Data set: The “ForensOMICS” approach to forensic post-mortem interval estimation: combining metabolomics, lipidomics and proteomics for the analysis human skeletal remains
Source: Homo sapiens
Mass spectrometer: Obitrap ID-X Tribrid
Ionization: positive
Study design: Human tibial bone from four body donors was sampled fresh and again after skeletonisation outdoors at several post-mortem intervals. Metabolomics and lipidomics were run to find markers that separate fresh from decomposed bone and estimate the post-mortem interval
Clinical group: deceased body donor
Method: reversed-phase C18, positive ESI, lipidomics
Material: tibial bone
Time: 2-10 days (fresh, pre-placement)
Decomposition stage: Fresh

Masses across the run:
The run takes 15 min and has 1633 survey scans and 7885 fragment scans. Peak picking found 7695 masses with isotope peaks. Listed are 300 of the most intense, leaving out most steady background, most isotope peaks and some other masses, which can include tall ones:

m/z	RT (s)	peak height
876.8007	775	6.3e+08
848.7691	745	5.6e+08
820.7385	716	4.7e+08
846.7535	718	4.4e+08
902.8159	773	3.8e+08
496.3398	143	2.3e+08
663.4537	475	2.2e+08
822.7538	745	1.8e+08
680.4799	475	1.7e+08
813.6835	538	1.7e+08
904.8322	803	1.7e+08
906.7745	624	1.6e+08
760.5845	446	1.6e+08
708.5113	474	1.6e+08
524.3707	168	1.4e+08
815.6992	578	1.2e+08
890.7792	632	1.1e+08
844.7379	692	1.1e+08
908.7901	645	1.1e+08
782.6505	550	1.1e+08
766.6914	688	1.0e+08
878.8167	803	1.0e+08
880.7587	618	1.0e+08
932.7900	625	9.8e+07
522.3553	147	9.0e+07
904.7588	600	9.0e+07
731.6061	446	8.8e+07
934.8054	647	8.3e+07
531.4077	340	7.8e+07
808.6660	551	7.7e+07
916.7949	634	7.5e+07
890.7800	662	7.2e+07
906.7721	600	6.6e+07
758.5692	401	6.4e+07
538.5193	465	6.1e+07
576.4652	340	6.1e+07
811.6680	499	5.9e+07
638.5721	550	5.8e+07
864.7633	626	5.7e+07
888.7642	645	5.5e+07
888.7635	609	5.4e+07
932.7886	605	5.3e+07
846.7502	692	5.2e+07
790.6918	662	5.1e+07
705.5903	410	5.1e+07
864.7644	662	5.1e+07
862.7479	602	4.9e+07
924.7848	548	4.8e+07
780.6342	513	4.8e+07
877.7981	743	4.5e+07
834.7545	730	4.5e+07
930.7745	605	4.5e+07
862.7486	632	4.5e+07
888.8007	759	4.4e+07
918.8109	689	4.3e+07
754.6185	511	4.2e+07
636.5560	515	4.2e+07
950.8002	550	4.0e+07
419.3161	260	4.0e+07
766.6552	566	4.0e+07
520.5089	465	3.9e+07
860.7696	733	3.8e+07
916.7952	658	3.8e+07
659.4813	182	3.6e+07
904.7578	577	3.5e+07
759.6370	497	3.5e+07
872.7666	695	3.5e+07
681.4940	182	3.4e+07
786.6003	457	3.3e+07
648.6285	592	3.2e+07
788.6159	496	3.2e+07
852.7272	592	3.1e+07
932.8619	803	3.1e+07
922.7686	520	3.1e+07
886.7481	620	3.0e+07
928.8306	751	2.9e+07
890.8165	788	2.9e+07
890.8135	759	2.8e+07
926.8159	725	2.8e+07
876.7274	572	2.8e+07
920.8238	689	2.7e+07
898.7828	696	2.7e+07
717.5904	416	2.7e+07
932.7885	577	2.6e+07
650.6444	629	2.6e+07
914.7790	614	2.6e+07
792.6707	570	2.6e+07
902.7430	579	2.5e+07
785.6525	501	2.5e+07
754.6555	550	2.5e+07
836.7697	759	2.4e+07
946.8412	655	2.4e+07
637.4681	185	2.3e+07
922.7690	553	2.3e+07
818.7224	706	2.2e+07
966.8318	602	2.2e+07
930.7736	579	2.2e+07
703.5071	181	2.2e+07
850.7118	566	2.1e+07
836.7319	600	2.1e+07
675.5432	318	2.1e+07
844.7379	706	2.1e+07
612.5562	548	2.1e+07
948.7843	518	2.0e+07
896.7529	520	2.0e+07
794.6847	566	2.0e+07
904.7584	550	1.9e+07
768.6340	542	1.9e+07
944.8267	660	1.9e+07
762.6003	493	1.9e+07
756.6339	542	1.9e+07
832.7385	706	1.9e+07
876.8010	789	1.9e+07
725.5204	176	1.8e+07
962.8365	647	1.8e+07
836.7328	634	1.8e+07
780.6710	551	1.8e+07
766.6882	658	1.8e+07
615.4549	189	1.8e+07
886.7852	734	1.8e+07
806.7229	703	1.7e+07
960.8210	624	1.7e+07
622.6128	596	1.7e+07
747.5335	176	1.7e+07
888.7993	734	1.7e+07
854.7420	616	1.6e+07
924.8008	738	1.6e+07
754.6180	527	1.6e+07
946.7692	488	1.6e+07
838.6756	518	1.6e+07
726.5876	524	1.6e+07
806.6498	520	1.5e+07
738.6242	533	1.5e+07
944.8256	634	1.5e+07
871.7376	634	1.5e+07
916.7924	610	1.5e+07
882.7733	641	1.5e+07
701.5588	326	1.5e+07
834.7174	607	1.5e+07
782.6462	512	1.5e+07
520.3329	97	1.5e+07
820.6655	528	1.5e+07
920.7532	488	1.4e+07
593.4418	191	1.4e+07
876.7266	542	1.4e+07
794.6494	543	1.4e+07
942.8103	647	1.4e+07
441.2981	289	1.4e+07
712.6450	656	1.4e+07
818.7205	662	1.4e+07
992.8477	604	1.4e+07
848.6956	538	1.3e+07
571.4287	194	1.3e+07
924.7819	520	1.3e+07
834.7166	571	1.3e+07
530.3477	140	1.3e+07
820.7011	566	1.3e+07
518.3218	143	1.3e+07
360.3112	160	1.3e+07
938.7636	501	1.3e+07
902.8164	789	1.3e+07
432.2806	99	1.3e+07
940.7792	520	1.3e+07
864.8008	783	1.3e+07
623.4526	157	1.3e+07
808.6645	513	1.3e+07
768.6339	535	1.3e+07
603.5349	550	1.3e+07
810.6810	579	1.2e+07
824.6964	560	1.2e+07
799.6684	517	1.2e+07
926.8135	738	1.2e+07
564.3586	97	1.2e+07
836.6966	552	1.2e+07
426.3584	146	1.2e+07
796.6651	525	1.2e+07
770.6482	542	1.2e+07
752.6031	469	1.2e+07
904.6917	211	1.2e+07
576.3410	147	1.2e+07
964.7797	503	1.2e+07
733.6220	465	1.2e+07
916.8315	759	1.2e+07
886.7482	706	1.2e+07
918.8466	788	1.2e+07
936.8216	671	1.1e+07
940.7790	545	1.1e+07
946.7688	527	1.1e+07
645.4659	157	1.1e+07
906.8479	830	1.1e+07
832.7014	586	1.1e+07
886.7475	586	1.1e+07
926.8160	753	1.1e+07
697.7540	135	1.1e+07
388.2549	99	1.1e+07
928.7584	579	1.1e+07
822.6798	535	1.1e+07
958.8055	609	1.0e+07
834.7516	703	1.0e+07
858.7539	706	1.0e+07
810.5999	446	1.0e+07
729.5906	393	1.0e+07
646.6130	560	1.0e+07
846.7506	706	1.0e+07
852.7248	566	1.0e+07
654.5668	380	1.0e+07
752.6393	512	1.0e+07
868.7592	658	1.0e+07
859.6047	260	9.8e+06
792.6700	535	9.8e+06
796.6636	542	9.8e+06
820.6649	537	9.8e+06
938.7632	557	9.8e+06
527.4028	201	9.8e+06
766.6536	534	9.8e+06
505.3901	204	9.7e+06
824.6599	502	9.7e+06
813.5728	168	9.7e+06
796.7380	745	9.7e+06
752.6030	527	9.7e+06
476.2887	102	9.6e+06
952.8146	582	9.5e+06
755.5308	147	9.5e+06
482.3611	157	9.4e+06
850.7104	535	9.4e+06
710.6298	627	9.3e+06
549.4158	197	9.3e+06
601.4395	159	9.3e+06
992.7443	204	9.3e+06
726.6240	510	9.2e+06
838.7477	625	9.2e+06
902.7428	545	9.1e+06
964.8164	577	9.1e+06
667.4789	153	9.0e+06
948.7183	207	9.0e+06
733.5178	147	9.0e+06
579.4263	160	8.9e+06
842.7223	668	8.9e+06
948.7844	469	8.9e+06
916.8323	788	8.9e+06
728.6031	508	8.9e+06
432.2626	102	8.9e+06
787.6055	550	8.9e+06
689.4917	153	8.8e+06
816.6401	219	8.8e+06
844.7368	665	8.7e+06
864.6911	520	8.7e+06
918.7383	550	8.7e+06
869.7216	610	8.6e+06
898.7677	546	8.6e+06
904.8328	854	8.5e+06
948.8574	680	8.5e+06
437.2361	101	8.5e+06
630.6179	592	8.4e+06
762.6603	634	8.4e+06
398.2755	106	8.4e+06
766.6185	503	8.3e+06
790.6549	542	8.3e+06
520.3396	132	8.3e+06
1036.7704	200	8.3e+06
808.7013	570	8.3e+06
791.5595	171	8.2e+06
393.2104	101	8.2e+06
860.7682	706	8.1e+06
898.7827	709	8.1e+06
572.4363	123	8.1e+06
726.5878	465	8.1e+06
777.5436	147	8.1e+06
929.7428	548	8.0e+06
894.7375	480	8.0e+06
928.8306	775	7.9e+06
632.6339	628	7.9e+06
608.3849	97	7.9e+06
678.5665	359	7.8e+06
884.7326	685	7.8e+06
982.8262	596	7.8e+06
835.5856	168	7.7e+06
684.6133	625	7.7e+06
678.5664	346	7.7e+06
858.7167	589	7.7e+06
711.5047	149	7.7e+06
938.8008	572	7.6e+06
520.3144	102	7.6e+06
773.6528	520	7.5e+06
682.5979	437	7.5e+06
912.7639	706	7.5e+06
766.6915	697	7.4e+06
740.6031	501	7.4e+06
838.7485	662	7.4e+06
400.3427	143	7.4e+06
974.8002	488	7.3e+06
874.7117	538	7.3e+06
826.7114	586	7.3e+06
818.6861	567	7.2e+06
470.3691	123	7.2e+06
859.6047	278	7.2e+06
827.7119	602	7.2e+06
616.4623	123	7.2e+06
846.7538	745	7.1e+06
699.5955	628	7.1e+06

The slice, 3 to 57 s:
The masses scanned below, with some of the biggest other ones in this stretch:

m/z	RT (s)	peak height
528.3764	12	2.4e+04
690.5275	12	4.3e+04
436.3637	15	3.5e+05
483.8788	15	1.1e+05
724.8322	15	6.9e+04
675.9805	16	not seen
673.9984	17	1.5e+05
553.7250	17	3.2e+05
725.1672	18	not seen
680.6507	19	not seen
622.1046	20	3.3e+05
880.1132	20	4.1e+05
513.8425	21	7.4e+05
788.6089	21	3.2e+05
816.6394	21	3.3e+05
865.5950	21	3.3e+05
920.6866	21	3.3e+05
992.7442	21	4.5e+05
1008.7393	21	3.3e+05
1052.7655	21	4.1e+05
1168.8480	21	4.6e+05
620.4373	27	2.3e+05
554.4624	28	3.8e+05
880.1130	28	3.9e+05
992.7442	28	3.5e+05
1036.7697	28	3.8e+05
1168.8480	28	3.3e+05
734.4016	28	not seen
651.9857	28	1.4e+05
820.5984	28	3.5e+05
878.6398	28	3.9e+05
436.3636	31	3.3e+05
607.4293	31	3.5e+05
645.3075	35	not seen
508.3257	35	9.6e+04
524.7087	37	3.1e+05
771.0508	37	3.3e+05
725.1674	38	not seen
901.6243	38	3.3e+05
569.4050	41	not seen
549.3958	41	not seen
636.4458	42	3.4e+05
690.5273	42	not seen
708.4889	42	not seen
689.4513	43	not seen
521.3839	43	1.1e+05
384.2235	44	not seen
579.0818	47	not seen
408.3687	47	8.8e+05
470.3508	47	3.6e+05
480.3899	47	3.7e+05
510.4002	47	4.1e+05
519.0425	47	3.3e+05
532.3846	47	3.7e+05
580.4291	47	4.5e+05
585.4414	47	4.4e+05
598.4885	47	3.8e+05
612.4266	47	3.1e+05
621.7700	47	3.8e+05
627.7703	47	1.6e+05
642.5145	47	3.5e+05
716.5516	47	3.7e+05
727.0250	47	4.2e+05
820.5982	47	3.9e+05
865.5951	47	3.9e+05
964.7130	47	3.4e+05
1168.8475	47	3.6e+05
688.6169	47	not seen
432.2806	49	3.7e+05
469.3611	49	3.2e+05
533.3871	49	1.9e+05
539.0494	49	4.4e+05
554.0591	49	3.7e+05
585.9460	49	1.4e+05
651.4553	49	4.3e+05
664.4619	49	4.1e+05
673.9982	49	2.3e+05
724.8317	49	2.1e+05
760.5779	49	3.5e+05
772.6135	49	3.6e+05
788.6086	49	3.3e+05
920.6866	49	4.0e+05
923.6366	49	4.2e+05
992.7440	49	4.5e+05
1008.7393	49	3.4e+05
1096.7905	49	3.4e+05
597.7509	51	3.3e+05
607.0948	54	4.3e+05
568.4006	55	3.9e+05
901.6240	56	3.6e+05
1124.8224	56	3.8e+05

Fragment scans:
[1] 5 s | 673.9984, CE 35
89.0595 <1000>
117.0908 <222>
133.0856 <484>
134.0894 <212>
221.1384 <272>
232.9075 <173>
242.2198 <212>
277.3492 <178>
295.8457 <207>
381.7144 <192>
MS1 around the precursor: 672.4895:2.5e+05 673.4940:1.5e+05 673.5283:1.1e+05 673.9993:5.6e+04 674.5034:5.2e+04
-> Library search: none. No confident formula. By mass alone: 133.0856 C6H13O3+, 117.0908 C6H13O2+, 89.0595 C4H9O2+. Often a marker: 133.0856 (polyethylene glycol unit), 89.0595 (polyethylene glycol unit); isomers are possible. The spectrum may be mixed.

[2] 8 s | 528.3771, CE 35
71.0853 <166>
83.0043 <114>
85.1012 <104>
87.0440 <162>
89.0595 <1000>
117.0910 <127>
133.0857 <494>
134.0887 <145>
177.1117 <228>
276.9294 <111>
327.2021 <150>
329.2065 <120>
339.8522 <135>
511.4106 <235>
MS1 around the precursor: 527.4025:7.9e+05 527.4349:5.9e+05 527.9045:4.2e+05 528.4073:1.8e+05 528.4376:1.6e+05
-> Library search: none. No confident formula. By mass alone: 133.0857 C6H13O3+, 117.0910 C6H13O2+, 89.0595 C4H9O2+, 87.0440 C4H7O2+, 71.0853 C5H11+. Often a marker: 133.0857 (polyethylene glycol unit), 89.0595 (polyethylene glycol unit); isomers are possible.

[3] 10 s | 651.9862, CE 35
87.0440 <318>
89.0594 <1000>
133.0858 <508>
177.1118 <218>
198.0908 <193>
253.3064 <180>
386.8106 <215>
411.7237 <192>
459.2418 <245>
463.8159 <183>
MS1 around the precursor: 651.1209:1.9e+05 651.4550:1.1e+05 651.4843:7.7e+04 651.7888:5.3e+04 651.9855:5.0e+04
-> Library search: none. No confident formula. By mass alone: 133.0858 C6H13O3+, 89.0594 C4H9O2+, 87.0440 C4H7O2+. Often a marker: 133.0858 (polyethylene glycol unit), 89.0594 (polyethylene glycol unit); isomers are possible. The spectrum may be mixed.

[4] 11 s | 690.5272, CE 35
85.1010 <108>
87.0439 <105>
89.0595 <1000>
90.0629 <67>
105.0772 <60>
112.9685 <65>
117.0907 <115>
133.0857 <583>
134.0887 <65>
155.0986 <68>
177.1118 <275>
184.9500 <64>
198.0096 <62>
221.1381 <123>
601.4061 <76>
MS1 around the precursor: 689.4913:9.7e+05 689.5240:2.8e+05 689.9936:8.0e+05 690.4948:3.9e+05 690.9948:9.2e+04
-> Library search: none. No confident formula. By mass alone: 133.0857 C6H13O3+, 117.0907 C6H13O2+, 89.0595 C4H9O2+, 87.0439 C4H7O2+, 85.1010 C6H13+. Often a marker: 133.0857 (polyethylene glycol unit), 89.0595 (polyethylene glycol unit); isomers are possible.

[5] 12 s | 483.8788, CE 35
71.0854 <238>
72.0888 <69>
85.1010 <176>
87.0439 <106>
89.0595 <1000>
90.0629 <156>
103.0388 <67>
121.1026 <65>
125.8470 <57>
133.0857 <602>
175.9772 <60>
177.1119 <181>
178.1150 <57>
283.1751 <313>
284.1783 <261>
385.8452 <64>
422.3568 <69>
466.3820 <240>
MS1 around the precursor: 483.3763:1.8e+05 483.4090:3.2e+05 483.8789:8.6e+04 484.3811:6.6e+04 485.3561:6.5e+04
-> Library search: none. No confident formula. By mass alone: 133.0857 C6H13O3+, 89.0595 C4H9O2+, 87.0439 C4H7O2+, 85.1010 C6H13+, 71.0854 C5H11+. Often a marker: 133.0857 (polyethylene glycol unit), 89.0595 (polyethylene glycol unit); isomers are possible. The spectrum may be mixed.

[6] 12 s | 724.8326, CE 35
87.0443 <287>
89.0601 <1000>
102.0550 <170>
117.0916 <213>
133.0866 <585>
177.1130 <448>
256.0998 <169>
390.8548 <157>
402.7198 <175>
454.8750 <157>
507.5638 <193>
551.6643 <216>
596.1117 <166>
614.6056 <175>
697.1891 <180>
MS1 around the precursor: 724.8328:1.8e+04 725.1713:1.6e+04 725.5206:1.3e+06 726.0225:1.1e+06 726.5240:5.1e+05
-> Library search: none. No confident formula. By mass alone: 102.0550 C4H8NO2+, 89.0601 C4H9O2+, 87.0443 C4H7O2+. Often a marker: 89.0601 (polyethylene glycol unit); isomers are possible.

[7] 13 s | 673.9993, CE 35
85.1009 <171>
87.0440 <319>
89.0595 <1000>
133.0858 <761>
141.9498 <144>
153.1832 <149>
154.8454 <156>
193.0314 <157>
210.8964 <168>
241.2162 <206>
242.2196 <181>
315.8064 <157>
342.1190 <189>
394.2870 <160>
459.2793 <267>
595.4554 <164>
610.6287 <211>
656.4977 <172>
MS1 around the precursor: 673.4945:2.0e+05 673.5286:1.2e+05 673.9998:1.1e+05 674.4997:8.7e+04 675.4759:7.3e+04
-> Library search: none. No confident formula. By mass alone: 133.0858 C6H13O3+, 89.0595 C4H9O2+, 87.0440 C4H7O2+, 85.1009 C6H13+. Often a marker: 133.0858 (polyethylene glycol unit), 89.0595 (polyethylene glycol unit); isomers are possible. The spectrum may be mixed.

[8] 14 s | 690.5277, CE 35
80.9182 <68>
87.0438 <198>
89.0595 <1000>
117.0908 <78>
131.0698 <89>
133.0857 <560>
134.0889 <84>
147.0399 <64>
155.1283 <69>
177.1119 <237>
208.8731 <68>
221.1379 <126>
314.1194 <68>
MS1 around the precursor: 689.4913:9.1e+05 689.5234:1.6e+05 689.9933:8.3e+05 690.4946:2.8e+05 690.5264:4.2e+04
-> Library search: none. No confident formula. By mass alone: 133.0857 C6H13O3+, 131.0698 C6H11O3+, 117.0908 C6H13O2+, 89.0595 C4H9O2+, 87.0438 C4H7O2+. Often a marker: 133.0857 (polyethylene glycol unit), 89.0595 (polyethylene glycol unit); isomers are possible. The spectrum may be mixed.

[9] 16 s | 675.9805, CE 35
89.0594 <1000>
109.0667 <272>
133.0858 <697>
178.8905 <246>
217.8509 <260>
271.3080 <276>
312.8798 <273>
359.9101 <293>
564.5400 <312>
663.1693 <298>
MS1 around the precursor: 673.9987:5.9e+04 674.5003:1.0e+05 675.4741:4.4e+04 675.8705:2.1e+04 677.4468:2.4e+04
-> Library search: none. No confident formula. By mass alone: 133.0858 C6H13O3+, 89.0594 C4H9O2+. Often a marker: 133.0858 (polyethylene glycol unit), 89.0594 (polyethylene glycol unit); isomers are possible.

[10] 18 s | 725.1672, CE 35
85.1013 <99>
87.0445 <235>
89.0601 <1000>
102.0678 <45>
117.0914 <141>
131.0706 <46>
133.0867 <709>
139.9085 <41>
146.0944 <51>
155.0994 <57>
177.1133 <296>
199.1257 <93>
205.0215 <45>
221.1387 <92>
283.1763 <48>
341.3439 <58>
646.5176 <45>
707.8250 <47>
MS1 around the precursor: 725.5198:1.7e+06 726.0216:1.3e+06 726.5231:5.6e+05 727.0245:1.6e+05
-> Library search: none. No confident formula. By mass alone: 89.0601 C4H9O2+, 87.0445 C4H7O2+, 85.1013 C6H13+. Often a marker: 89.0601 (polyethylene glycol unit); isomers are possible.

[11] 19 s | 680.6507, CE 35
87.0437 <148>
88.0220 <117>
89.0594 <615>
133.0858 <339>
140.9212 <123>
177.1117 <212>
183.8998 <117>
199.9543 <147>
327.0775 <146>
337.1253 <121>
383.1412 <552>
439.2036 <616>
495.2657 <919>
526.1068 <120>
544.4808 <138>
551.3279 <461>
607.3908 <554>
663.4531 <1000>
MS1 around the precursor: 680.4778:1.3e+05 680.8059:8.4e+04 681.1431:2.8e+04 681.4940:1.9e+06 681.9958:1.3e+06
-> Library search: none. No confident formula. By mass alone: 133.0858 C6H13O3+, 89.0594 C4H9O2+, 87.0437 C4H7O2+. Often a marker: 133.0858 (polyethylene glycol unit), 89.0594 (polyethylene glycol unit); isomers are possible.

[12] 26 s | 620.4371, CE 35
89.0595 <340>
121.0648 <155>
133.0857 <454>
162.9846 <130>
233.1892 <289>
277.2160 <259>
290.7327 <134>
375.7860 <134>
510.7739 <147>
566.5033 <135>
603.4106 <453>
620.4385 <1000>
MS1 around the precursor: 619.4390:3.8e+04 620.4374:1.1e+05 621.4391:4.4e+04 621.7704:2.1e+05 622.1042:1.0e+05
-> Assigned product ions: 603.4106 C32H59O10+, 277.2160 C18H29O2+, 233.1892 C16H25O+, 133.0857 C6H13O3+, 121.0648 C8H9O+, 89.0595 C4H9O2+. Likely formula C32H58O10 ([M+NH4]+, ion C32H62NO10+). Confidence 0.92.
Chance of each structure for C32H58O10 [M+NH4]+: Igepal CA, CC(C)(C)CC(C)(C)c1ccc(OCCOCCOCCOCCOCCOCCOCCOCCOCCO)cc1 (0.35); CCCCCCCCc1ccc(OCCOCCOCCOCCOCCOCCOCCOCCOCCO)cc1 (0.17); CCCCCCCCc1ccccc1OCCOCCOCCOCCOCCOCCOCCOCCOCCO (0.03); none of these (0.45)

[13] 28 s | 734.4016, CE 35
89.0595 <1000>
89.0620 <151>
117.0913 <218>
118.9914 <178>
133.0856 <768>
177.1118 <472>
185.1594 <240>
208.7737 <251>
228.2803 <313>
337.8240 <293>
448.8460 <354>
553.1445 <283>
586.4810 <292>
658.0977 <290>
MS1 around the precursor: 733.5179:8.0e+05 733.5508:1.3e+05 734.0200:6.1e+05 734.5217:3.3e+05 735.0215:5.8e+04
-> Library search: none. No confident formula. By mass alone: 133.0856 C6H13O3+, 117.0913 C6H13O2+, 89.0595 C4H9O2+. Often a marker: 133.0856 (polyethylene glycol unit), 89.0595 (polyethylene glycol unit); isomers are possible.

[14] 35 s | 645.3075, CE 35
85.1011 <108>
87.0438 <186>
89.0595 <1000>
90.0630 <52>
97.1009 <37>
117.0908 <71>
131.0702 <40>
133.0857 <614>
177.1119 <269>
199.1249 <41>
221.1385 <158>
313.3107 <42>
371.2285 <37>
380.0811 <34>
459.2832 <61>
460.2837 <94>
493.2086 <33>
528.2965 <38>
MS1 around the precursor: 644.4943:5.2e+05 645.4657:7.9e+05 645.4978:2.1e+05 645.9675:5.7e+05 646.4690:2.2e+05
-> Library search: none. No confident formula. By mass alone: 133.0857 C6H13O3+, 117.0908 C6H13O2+, 89.0595 C4H9O2+, 87.0438 C4H7O2+, 85.1011 C6H13+. Often a marker: 133.0857 (polyethylene glycol unit), 89.0595 (polyethylene glycol unit); isomers are possible.

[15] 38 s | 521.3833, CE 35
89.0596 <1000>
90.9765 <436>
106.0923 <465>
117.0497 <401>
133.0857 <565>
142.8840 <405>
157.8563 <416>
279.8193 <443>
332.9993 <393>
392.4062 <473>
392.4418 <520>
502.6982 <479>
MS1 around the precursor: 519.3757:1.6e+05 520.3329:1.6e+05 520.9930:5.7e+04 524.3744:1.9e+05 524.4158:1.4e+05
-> Tentative composition C31H53O6+. Much of the strong signal is not assigned to this ion.

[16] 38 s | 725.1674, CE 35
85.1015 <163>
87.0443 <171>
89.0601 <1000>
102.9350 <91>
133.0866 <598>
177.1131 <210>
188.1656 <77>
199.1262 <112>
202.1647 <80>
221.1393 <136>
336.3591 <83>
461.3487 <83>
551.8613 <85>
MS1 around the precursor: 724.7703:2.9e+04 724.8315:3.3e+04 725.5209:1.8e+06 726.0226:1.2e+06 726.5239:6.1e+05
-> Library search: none. No confident formula. By mass alone: 89.0601 C4H9O2+, 87.0443 C4H7O2+, 85.1015 C6H13+. Often a marker: 89.0601 (polyethylene glycol unit); isomers are possible.

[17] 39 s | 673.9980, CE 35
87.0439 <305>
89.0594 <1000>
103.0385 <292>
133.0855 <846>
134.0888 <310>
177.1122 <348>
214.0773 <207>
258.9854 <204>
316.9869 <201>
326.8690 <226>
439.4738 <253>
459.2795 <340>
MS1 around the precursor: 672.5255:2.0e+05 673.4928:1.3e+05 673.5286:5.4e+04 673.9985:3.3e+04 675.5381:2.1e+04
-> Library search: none. No confident formula. By mass alone: 133.0855 C6H13O3+, 103.0385 C4H7O3+, 89.0594 C4H9O2+, 87.0439 C4H7O2+. Often a marker: 133.0855 (polyethylene glycol unit), 89.0594 (polyethylene glycol unit); isomers are possible. The spectrum may be mixed.

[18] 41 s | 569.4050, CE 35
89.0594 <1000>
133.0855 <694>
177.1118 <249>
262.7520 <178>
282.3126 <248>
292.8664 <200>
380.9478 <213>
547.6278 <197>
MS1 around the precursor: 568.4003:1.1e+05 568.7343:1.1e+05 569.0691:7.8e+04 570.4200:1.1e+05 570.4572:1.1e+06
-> Tentative composition C32H57O8+. Confidence 0.67.
Chance of each structure for C32H56O8 [M+H]+: CC(CCC(=O)OCCOCCOCCOCCO)C1CCC2C3CC(O)C4CC(O)CCC4(C)C3CCC12C (0.07); CC(CCC(=O)OCCOCCOCCOCCO)C1CCC2C3C(O)CC4CC(O)CCC4(C)C3CCC12C (0.04); none of these (0.89)

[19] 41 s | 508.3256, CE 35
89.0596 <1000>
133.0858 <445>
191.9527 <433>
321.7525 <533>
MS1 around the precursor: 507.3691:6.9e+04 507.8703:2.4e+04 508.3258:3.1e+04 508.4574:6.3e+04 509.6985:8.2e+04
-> Tentative composition C28H46NO7+. This scan alone may not settle the call. Confidence 0.87. The spectrum may be mixed.

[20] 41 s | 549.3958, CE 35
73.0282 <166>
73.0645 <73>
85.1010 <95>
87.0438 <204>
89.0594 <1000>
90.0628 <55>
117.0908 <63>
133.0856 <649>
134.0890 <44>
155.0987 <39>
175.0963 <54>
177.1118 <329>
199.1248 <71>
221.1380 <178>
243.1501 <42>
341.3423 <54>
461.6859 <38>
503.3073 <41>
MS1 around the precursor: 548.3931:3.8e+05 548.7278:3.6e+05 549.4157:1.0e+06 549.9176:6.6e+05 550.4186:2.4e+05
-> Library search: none. No confident formula. By mass alone: 133.0856 C6H13O3+, 89.0594 C4H9O2+, 87.0438 C4H7O2+, 85.1010 C6H13+, 73.0282 C3H5O2+. Often a marker: 133.0856 (polyethylene glycol unit), 89.0594 (polyethylene glycol unit); isomers are possible.

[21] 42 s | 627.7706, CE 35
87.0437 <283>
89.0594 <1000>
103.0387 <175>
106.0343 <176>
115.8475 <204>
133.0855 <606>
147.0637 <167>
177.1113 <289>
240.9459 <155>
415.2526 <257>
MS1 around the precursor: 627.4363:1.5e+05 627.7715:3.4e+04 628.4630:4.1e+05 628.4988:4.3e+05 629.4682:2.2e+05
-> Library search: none. No confident formula. By mass alone: 133.0855 C6H13O3+, 103.0387 C4H7O3+, 89.0594 C4H9O2+, 87.0437 C4H7O2+. Often a marker: 133.0855 (polyethylene glycol unit), 89.0594 (polyethylene glycol unit); isomers are possible. The spectrum may be mixed.

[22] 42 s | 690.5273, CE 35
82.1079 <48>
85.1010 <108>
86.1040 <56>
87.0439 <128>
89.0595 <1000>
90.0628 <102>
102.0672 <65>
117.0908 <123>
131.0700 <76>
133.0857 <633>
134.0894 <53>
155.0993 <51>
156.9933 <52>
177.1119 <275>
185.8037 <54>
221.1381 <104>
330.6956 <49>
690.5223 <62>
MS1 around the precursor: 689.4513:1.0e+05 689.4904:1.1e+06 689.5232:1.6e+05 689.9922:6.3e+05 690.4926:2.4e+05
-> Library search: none. No confident formula. By mass alone: 133.0857 C6H13O3+, 117.0908 C6H13O2+, 89.0595 C4H9O2+, 87.0439 C4H7O2+, 85.1010 C6H13+. Often a marker: 133.0857 (polyethylene glycol unit), 89.0595 (polyethylene glycol unit); isomers are possible.

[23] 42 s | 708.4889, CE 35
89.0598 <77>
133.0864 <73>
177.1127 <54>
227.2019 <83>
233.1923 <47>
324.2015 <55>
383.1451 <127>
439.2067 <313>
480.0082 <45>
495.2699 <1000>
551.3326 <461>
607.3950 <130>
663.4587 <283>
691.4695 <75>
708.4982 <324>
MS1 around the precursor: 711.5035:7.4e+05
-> Tentative composition C36H70NO12+. The call may need more than this one scan.

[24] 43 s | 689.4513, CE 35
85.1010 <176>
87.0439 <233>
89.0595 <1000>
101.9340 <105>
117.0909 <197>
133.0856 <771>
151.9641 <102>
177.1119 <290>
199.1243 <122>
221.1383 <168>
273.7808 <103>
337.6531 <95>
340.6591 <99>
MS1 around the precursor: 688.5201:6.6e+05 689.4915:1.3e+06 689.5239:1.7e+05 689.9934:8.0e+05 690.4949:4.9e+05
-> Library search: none. No confident formula. By mass alone: 133.0856 C6H13O3+, 117.0909 C6H13O2+, 89.0595 C4H9O2+, 87.0439 C4H7O2+, 85.1010 C6H13+. Often a marker: 133.0856 (polyethylene glycol unit), 89.0595 (polyethylene glycol unit); isomers are possible.

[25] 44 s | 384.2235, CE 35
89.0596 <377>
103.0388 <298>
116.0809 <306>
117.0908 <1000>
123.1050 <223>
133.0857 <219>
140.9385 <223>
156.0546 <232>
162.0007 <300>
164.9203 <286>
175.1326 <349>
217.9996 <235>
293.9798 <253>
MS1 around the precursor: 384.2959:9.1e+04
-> Tentative composition C16H34NO9+. The call may need more than this one scan. Confidence 0.53.
Chance of each structure for C16H30O9 [M+NH4]+: CCOC(=O)CCOCCOCCOCCOCCOCC(=O)OC (0.28); none of these (0.72)

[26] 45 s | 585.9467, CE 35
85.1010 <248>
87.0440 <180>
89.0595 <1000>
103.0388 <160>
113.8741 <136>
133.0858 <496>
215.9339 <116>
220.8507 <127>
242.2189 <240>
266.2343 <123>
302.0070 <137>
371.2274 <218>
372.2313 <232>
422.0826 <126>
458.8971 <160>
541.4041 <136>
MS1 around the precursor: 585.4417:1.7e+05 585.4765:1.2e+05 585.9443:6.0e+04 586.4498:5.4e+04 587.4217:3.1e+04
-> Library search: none. No confident formula. By mass alone: 133.0858 C6H13O3+, 103.0388 C4H7O3+, 89.0595 C4H9O2+, 87.0440 C4H7O2+, 85.1010 C6H13+. Often a marker: 133.0858 (polyethylene glycol unit), 89.0595 (polyethylene glycol unit); isomers are possible. The spectrum may be mixed.

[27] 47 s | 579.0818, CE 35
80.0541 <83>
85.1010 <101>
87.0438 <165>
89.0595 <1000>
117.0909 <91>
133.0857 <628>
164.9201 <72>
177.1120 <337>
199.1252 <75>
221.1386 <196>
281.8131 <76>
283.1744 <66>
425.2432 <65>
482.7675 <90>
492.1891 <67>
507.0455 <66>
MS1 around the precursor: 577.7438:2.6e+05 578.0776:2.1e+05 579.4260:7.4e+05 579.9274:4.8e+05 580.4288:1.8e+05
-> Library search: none. No confident formula. By mass alone: 133.0857 C6H13O3+, 117.0909 C6H13O2+, 89.0595 C4H9O2+, 87.0438 C4H7O2+, 85.1010 C6H13+. Often a marker: 133.0857 (polyethylene glycol unit), 89.0595 (polyethylene glycol unit); isomers are possible.

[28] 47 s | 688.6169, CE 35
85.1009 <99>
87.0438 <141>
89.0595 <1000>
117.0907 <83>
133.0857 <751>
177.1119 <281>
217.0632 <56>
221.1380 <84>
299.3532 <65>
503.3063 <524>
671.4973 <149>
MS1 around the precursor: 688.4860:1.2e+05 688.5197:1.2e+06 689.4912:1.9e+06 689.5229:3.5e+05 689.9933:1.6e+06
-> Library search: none. No confident formula. By mass alone: 133.0857 C6H13O3+, 117.0907 C6H13O2+, 89.0595 C4H9O2+, 87.0438 C4H7O2+, 85.1009 C6H13+. Often a marker: 133.0857 (polyethylene glycol unit), 89.0595 (polyethylene glycol unit); isomers are possible.

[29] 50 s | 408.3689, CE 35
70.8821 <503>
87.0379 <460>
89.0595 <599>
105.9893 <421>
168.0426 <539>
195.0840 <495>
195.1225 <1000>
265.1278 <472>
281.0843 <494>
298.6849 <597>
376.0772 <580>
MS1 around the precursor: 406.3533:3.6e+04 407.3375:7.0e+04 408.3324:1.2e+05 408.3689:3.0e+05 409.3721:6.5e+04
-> Tentative composition C22H50NO5+. This scan alone may not settle the call. Much of the strong signal is not assigned to this ion.

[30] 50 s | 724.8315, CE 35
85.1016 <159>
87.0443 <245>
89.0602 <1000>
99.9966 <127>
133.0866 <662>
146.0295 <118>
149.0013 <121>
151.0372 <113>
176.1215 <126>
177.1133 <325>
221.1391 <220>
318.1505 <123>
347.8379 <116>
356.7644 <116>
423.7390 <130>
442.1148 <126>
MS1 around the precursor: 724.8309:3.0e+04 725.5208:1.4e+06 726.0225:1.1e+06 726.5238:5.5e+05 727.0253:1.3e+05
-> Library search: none. No confident formula. By mass alone: 89.0602 C4H9O2+, 87.0443 C4H7O2+, 85.1016 C6H13+. Often a marker: 89.0602 (polyethylene glycol unit); isomers are possible.

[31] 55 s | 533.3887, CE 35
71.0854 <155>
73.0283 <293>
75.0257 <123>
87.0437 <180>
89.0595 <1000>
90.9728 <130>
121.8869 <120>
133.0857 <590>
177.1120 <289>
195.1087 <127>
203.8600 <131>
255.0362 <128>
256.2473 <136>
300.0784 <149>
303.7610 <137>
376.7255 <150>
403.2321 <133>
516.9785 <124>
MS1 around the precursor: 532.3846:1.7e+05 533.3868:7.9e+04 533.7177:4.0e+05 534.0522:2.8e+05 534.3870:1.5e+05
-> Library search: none. No confident formula. By mass alone: 133.0857 C6H13O3+, 89.0595 C4H9O2+, 87.0437 C4H7O2+, 73.0283 C3H5O2+, 71.0854 C5H11+. Often a marker: 133.0857 (polyethylene glycol unit), 89.0595 (polyethylene glycol unit); isomers are possible. The spectrum may be mixed.

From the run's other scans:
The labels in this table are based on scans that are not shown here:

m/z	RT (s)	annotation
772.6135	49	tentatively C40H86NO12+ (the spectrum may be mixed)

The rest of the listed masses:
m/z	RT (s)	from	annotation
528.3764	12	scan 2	unknown
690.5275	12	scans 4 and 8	unknown
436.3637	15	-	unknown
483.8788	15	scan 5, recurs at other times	unknown (perhaps background, or a peak's tail)
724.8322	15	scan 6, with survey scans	probably an isotope peak of 724.4994
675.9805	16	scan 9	unknown
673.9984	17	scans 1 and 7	unknown
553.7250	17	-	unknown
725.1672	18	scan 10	unknown
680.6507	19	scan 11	unknown
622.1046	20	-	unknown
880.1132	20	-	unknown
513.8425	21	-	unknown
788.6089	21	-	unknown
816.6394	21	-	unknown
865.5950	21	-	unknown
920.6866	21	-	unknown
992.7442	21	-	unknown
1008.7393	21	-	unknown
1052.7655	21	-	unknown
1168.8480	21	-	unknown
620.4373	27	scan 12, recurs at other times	probably C32H58O10 [M+NH4]+ (perhaps background, or a peak's tail)
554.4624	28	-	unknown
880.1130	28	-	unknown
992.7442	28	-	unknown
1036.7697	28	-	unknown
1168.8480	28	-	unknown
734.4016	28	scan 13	unknown
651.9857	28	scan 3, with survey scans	probably an isotope peak of 651.4839
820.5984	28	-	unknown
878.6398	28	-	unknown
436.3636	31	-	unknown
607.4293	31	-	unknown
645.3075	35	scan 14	unknown
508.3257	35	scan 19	tentatively C28H46NO7+ (the spectrum may be mixed)
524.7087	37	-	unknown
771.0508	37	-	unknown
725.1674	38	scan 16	unknown
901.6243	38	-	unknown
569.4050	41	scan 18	tentatively C32H57O8+ (not in the survey scan, so doubtful)
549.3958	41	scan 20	unknown
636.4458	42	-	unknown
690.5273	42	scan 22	unknown
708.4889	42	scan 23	tentatively C36H70NO12+ (not in the survey scan, so doubtful)
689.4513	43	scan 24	unknown
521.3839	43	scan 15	tentatively C31H53O6+ (the spectrum may be mixed)
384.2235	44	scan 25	tentatively C16H34NO9+ (not in the survey scan, so doubtful)
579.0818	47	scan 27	unknown
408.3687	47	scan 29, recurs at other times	tentatively C22H50NO5+ (the spectrum may be mixed) (perhaps background, or a peak's tail)
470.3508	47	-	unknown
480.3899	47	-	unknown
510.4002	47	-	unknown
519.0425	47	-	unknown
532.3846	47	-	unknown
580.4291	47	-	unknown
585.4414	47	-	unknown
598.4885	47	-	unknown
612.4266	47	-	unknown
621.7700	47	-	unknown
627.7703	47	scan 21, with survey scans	probably an isotope peak of 627.1017
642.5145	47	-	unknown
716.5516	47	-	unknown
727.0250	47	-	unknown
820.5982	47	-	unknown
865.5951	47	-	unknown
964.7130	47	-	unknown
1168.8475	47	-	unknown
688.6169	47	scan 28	unknown
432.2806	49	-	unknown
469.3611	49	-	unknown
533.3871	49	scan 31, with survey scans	probably an isotope peak of 532.3846
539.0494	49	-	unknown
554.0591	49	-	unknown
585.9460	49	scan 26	unknown
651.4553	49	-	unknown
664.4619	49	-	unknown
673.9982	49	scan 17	unknown
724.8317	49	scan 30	unknown
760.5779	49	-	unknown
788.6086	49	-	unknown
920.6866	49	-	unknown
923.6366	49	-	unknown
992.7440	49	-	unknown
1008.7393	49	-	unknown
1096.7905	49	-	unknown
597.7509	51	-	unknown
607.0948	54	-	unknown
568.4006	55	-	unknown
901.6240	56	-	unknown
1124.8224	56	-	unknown